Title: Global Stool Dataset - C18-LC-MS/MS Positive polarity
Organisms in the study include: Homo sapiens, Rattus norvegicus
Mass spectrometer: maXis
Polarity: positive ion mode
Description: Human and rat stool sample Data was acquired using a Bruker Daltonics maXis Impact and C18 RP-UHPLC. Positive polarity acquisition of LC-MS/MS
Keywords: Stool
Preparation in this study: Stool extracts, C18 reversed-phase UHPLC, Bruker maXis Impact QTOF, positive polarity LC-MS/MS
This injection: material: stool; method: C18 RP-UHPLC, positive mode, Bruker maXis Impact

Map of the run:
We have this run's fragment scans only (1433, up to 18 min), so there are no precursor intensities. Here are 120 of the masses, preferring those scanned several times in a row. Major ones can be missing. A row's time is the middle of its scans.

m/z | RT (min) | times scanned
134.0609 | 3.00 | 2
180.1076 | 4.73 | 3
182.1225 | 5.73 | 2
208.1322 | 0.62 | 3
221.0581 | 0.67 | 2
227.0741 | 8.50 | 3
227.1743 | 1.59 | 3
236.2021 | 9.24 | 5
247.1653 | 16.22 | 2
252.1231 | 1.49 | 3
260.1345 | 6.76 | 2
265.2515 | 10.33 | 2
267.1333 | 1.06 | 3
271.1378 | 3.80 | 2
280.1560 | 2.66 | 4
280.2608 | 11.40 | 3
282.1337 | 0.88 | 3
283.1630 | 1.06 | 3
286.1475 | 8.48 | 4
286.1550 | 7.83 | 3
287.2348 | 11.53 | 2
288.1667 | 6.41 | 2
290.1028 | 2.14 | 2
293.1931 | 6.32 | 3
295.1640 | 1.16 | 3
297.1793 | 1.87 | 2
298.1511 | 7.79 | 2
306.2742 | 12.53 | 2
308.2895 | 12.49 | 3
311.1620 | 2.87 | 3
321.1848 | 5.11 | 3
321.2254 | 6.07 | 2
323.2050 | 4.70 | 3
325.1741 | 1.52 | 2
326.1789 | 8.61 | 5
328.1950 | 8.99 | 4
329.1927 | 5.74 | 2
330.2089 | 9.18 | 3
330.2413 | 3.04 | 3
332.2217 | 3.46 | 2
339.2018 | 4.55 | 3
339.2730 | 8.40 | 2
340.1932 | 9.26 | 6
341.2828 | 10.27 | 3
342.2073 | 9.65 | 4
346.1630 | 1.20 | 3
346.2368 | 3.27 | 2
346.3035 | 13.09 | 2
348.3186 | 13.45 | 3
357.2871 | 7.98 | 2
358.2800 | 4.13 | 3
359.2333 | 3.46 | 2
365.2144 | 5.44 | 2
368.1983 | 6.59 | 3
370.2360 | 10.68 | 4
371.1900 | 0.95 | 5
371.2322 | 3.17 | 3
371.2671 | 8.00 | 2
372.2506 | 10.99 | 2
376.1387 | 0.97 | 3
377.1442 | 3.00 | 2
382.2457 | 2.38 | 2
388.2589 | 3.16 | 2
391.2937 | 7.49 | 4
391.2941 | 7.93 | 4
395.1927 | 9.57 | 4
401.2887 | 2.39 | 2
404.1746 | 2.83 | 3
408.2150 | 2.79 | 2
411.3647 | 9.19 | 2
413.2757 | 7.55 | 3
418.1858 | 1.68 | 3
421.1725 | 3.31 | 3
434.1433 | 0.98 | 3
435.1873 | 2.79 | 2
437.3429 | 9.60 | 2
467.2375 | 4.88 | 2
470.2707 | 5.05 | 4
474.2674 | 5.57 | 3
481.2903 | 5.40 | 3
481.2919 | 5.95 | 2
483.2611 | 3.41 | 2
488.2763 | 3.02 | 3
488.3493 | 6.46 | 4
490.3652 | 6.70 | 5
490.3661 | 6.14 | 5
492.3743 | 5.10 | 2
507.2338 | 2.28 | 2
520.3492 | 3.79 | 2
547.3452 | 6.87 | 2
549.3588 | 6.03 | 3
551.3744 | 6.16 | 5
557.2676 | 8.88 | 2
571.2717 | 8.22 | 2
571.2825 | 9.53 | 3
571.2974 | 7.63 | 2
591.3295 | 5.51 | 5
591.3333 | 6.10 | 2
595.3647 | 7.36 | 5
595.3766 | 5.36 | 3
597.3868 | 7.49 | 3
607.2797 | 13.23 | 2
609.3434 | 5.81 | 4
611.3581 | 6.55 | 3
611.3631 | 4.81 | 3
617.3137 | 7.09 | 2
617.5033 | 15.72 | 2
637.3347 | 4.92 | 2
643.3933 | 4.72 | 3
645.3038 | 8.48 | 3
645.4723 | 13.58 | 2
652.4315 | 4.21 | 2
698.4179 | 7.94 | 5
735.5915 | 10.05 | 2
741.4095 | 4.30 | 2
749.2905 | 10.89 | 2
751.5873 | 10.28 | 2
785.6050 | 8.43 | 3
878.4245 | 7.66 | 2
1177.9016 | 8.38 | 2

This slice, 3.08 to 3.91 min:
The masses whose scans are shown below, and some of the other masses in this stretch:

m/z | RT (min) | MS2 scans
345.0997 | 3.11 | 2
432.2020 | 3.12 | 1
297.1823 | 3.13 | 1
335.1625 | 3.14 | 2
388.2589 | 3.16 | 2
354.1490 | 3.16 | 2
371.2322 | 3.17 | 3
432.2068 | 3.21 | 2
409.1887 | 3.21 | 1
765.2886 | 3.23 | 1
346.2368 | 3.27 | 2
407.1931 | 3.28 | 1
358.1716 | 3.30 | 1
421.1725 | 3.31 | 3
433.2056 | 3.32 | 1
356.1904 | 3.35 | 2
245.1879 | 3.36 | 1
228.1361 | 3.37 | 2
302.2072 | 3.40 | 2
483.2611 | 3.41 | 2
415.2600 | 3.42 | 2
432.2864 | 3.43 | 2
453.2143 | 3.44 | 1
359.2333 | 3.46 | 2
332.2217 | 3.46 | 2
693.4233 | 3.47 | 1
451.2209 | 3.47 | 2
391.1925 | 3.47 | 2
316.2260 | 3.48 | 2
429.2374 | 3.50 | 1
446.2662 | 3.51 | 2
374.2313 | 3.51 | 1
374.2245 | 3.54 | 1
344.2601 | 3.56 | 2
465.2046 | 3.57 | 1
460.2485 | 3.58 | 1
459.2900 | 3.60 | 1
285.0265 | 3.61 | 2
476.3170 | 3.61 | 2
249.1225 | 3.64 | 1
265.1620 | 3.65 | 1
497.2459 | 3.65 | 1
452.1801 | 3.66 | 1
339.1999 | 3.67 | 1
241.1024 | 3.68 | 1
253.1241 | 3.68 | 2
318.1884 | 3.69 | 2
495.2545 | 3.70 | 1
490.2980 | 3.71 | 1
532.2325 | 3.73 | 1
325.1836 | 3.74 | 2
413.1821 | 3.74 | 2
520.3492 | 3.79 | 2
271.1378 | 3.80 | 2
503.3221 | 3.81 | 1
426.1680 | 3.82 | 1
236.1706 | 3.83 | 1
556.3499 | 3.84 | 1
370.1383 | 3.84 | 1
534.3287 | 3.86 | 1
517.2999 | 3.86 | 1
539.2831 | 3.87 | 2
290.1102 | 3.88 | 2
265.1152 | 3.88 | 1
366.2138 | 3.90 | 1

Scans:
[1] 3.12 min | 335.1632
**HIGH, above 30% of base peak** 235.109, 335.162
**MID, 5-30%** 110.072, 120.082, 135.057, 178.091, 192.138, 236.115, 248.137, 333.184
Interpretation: Small ions: 120.082 C8H10N+. No confident formula. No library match.

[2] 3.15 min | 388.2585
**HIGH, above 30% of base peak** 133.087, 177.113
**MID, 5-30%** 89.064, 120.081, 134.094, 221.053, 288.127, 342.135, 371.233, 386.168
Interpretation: Neutral losses: NH3 to 371.233. Small ions: 120.081 C8H10N+. No confident formula. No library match.

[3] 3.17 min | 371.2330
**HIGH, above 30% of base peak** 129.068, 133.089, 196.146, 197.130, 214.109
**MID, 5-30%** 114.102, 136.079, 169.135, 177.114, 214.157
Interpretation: Tentative composition C22H31N2O3+.

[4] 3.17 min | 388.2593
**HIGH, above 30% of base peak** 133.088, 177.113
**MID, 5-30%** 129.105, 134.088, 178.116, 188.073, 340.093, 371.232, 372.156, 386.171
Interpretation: Neutral losses: NH3 to 371.232. No confident formula. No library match.

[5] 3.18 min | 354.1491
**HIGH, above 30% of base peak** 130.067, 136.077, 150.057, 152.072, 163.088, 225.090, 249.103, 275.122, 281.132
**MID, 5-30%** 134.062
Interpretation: Small ions: 136.077 C8H10NO+. No confident formula. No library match.

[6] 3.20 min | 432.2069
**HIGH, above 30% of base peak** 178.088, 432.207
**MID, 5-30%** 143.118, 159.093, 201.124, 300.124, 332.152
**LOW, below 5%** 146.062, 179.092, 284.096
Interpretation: Small ions: 143.118 C7H15N2O+. No confident formula. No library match.

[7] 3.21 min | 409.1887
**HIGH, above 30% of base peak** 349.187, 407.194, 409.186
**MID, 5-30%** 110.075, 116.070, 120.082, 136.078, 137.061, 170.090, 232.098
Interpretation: Small ions: 120.082 C8H10N+, 116.070 C5H10NO2+. No confident formula. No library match.

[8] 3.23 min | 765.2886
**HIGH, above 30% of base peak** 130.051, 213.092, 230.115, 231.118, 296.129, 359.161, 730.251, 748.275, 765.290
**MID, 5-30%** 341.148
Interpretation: Tentative composition C34H45N4O16+. This scan alone may not settle the call. Estimated probability 0.68.
Assigned peaks:
  341.148 C19H21N2O4+
  296.129 C18H18NO3+
  231.118 C18H15+
  213.092 C14H13O2+

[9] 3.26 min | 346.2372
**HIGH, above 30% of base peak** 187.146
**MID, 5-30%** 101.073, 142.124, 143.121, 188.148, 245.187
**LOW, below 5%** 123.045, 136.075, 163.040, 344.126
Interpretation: The ion is C21H32NO3+. Some main peaks are unassigned, so the spectrum may be mixed.

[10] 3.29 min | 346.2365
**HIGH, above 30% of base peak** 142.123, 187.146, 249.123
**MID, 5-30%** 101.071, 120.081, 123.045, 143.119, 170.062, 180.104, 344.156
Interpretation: Tentative composition C21H32NO3+. Some main peaks are unassigned, so the spectrum may be mixed.

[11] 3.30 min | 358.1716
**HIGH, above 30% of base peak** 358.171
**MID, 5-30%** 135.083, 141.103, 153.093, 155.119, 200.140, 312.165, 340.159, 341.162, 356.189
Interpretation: Neutral losses: H2O to 340.159, CH2O2 to 312.165. Small ions: 141.103 C7H13N2O+. No confident formula. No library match.

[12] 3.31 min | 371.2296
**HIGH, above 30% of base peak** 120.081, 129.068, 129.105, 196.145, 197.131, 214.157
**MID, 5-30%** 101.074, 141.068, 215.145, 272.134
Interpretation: Small ions: 120.081 C8H10N+. No confident formula. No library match.

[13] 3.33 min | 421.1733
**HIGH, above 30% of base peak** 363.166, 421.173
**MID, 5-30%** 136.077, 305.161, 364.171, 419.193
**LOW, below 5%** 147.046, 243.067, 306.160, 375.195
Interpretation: Tentative composition C22H26N2NaO5+. Estimated probability 0.61.
Assigned peaks:
  421.173 C22H26N2NaO5+ (precursor)
  363.166 C20H24N2NaO3+
  305.161 C18H22N2NaO+

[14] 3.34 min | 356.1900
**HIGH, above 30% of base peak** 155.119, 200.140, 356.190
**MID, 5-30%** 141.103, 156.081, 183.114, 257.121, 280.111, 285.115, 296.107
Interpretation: Small ions: 156.081 C11H10N+, 141.103 C7H13N2O+. No confident formula. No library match.

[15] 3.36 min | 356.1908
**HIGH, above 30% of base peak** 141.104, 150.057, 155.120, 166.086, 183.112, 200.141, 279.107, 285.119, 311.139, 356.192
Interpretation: No confident formula. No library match.

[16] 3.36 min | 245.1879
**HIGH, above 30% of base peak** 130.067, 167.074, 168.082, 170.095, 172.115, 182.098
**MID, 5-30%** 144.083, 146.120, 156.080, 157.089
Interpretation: No confident formula. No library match.

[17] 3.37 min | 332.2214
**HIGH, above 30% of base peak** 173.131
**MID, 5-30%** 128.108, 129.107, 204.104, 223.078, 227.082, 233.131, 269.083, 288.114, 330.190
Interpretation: The ion is C20H30NO3+. Estimated probability 0.91.
Assigned peaks:
  233.131 C18H17+
  173.131 C13H17+

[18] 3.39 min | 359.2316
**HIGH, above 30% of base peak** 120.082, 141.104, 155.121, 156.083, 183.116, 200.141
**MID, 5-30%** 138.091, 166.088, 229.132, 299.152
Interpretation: Tentative composition C16H31N4O5+. This scan alone may not settle the call.

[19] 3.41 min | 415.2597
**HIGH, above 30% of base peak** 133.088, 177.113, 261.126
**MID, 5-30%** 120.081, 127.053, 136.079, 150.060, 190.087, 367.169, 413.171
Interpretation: Small ions: 120.081 C8H10N+. No confident formula. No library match.

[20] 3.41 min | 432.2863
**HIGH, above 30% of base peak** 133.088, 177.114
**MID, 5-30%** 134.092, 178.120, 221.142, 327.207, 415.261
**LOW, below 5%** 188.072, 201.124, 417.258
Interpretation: Neutral losses: NH3 to 415.261. Ranked ion formulas (unconfirmed): C24H38N3O4+ 0.50; C21H42N3O4S+ 0.09. Assuming C24H38N3O4+: peaks explained: 415.261 C24H35N2O4+, 327.207 C20H27N2O2+, 201.124 C9H17N2O3+, 188.072 C11H10NO2+. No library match.

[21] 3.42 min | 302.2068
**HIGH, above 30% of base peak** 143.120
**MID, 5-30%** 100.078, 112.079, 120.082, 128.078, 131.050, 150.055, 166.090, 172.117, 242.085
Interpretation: No confident formula. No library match.

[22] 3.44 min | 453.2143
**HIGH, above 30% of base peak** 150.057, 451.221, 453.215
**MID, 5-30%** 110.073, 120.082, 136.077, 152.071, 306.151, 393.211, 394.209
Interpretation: Small ions: 152.071 C8H10NO2+. No confident formula. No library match.

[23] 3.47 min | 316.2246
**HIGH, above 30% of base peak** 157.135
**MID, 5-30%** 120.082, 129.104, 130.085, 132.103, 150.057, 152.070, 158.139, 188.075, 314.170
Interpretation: Tentative composition C15H30N3O4+. This scan alone may not settle the call. Some main peaks are unassigned, so the spectrum may be mixed.

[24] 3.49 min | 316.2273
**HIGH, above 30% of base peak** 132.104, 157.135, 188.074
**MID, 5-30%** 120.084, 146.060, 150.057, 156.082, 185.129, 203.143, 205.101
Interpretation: Tentative composition C20H30NO2+. Some main peaks are unassigned, so the spectrum may be mixed.

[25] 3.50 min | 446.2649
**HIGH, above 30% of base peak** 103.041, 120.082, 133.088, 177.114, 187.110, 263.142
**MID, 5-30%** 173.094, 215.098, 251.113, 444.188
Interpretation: Small ions: 120.082 C8H10N+. No confident formula. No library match.

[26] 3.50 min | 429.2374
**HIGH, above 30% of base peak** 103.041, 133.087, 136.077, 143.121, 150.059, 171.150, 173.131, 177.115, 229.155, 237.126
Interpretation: Small ions: 171.150 C9H19N2O+. No confident formula. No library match.

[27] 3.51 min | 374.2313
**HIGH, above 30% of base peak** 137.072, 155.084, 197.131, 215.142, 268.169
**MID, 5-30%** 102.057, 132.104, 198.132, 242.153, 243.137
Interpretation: Tentative composition C17H32N3O6+. This scan alone may not settle the call.

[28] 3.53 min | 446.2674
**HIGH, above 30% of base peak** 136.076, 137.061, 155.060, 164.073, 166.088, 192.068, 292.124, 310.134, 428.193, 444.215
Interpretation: Tentative composition C20H37N4O7+. The selected precursor is its M+1 isotope peak. Estimated probability 0.58.

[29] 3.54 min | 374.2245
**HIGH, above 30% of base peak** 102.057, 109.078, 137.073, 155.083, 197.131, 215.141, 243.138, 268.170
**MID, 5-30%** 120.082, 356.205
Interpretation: No confident formula. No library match.

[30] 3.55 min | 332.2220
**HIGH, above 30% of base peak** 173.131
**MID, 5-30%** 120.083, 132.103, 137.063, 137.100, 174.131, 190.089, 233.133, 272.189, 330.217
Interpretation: Tentative composition C20H30NO3+.

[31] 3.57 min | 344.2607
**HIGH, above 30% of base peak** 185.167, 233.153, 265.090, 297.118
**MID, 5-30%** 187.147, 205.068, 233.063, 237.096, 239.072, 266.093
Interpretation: No confident formula. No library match.

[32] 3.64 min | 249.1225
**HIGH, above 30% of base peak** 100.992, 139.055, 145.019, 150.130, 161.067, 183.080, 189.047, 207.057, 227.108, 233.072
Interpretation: No confident formula. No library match.

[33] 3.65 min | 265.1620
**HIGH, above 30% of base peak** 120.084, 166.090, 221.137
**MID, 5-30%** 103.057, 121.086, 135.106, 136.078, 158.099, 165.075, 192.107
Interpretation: No confident formula. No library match.

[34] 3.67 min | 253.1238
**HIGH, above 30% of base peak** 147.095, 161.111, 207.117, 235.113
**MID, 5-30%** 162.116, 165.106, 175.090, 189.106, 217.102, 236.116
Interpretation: Neutral losses: H2O to 235.113, 2 H2O to 217.102, CH2O2 to 207.117, CH2O2 + H2O to 189.106. No confident formula. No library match.

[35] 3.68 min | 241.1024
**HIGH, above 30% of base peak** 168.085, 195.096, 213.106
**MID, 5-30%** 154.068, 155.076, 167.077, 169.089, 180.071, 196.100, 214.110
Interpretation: Neutral losses: CO to 213.106, CH2O2 to 195.096. Ranked ion formulas (unconfirmed): C7H17N2O7+ 0.26. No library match.

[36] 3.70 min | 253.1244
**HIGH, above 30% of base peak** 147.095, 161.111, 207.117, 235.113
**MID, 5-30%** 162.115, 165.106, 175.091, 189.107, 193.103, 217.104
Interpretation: Neutral losses: H2O to 235.113, 2 H2O to 217.104, CH2O2 to 207.117, CH2O2 + H2O to 189.107. No confident formula. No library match.

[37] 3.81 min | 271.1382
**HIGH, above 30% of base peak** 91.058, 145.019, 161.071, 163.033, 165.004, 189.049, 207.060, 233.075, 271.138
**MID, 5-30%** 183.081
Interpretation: No confident formula. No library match.

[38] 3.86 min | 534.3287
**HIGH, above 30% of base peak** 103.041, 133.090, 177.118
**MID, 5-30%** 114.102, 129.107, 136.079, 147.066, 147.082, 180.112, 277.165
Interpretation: No confident formula. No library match.

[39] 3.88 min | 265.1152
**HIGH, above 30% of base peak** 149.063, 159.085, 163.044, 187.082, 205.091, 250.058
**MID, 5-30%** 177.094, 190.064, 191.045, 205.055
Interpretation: No confident formula. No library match.

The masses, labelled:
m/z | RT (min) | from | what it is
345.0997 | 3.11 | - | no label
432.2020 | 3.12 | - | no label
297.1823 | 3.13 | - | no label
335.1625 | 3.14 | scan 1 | no label
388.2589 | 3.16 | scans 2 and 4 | no label
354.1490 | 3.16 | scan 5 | no label
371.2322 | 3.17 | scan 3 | tentatively C22H31N2O3+
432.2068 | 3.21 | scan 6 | no label
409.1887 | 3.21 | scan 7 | no label
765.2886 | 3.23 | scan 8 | tentatively C34H45N4O16+
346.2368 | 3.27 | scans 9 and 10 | probably C21H32NO3+ (the spectrum may be mixed)
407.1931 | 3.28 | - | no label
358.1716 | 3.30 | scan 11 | no label
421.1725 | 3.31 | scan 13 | tentatively C22H26N2NaO5+
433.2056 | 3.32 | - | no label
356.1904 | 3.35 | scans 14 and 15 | no label
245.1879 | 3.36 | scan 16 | no label
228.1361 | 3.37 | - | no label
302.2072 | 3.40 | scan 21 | no label
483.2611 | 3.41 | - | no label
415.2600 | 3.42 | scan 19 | no label
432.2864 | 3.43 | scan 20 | no label
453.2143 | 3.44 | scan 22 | no label
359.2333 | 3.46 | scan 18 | tentatively C16H31N4O5+
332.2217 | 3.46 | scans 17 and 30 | C20H30NO3+
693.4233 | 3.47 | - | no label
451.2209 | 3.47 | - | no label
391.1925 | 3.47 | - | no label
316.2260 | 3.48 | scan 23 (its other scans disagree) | tentatively C15H30N3O4+ (the spectrum may be mixed)
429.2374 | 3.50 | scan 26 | no label
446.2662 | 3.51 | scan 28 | perhaps an isotope peak of C20H37N4O7+
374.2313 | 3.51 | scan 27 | tentatively C17H32N3O6+
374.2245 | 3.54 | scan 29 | no label
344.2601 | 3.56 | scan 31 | no label
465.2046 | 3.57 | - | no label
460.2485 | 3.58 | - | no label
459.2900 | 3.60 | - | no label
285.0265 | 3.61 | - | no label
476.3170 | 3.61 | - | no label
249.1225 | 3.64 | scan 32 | no label
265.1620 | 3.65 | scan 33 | no label
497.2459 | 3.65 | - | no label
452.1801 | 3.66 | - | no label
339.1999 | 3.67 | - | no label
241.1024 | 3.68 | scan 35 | no label
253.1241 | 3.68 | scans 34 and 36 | no label
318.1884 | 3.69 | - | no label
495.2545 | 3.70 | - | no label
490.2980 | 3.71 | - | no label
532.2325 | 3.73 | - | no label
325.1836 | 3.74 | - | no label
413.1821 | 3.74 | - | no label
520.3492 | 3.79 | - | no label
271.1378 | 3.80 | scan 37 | no label
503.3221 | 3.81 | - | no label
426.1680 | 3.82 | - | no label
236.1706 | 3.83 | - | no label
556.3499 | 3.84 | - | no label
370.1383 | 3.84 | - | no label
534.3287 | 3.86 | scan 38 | no label
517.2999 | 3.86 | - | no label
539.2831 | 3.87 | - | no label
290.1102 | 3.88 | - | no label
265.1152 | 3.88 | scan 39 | no label
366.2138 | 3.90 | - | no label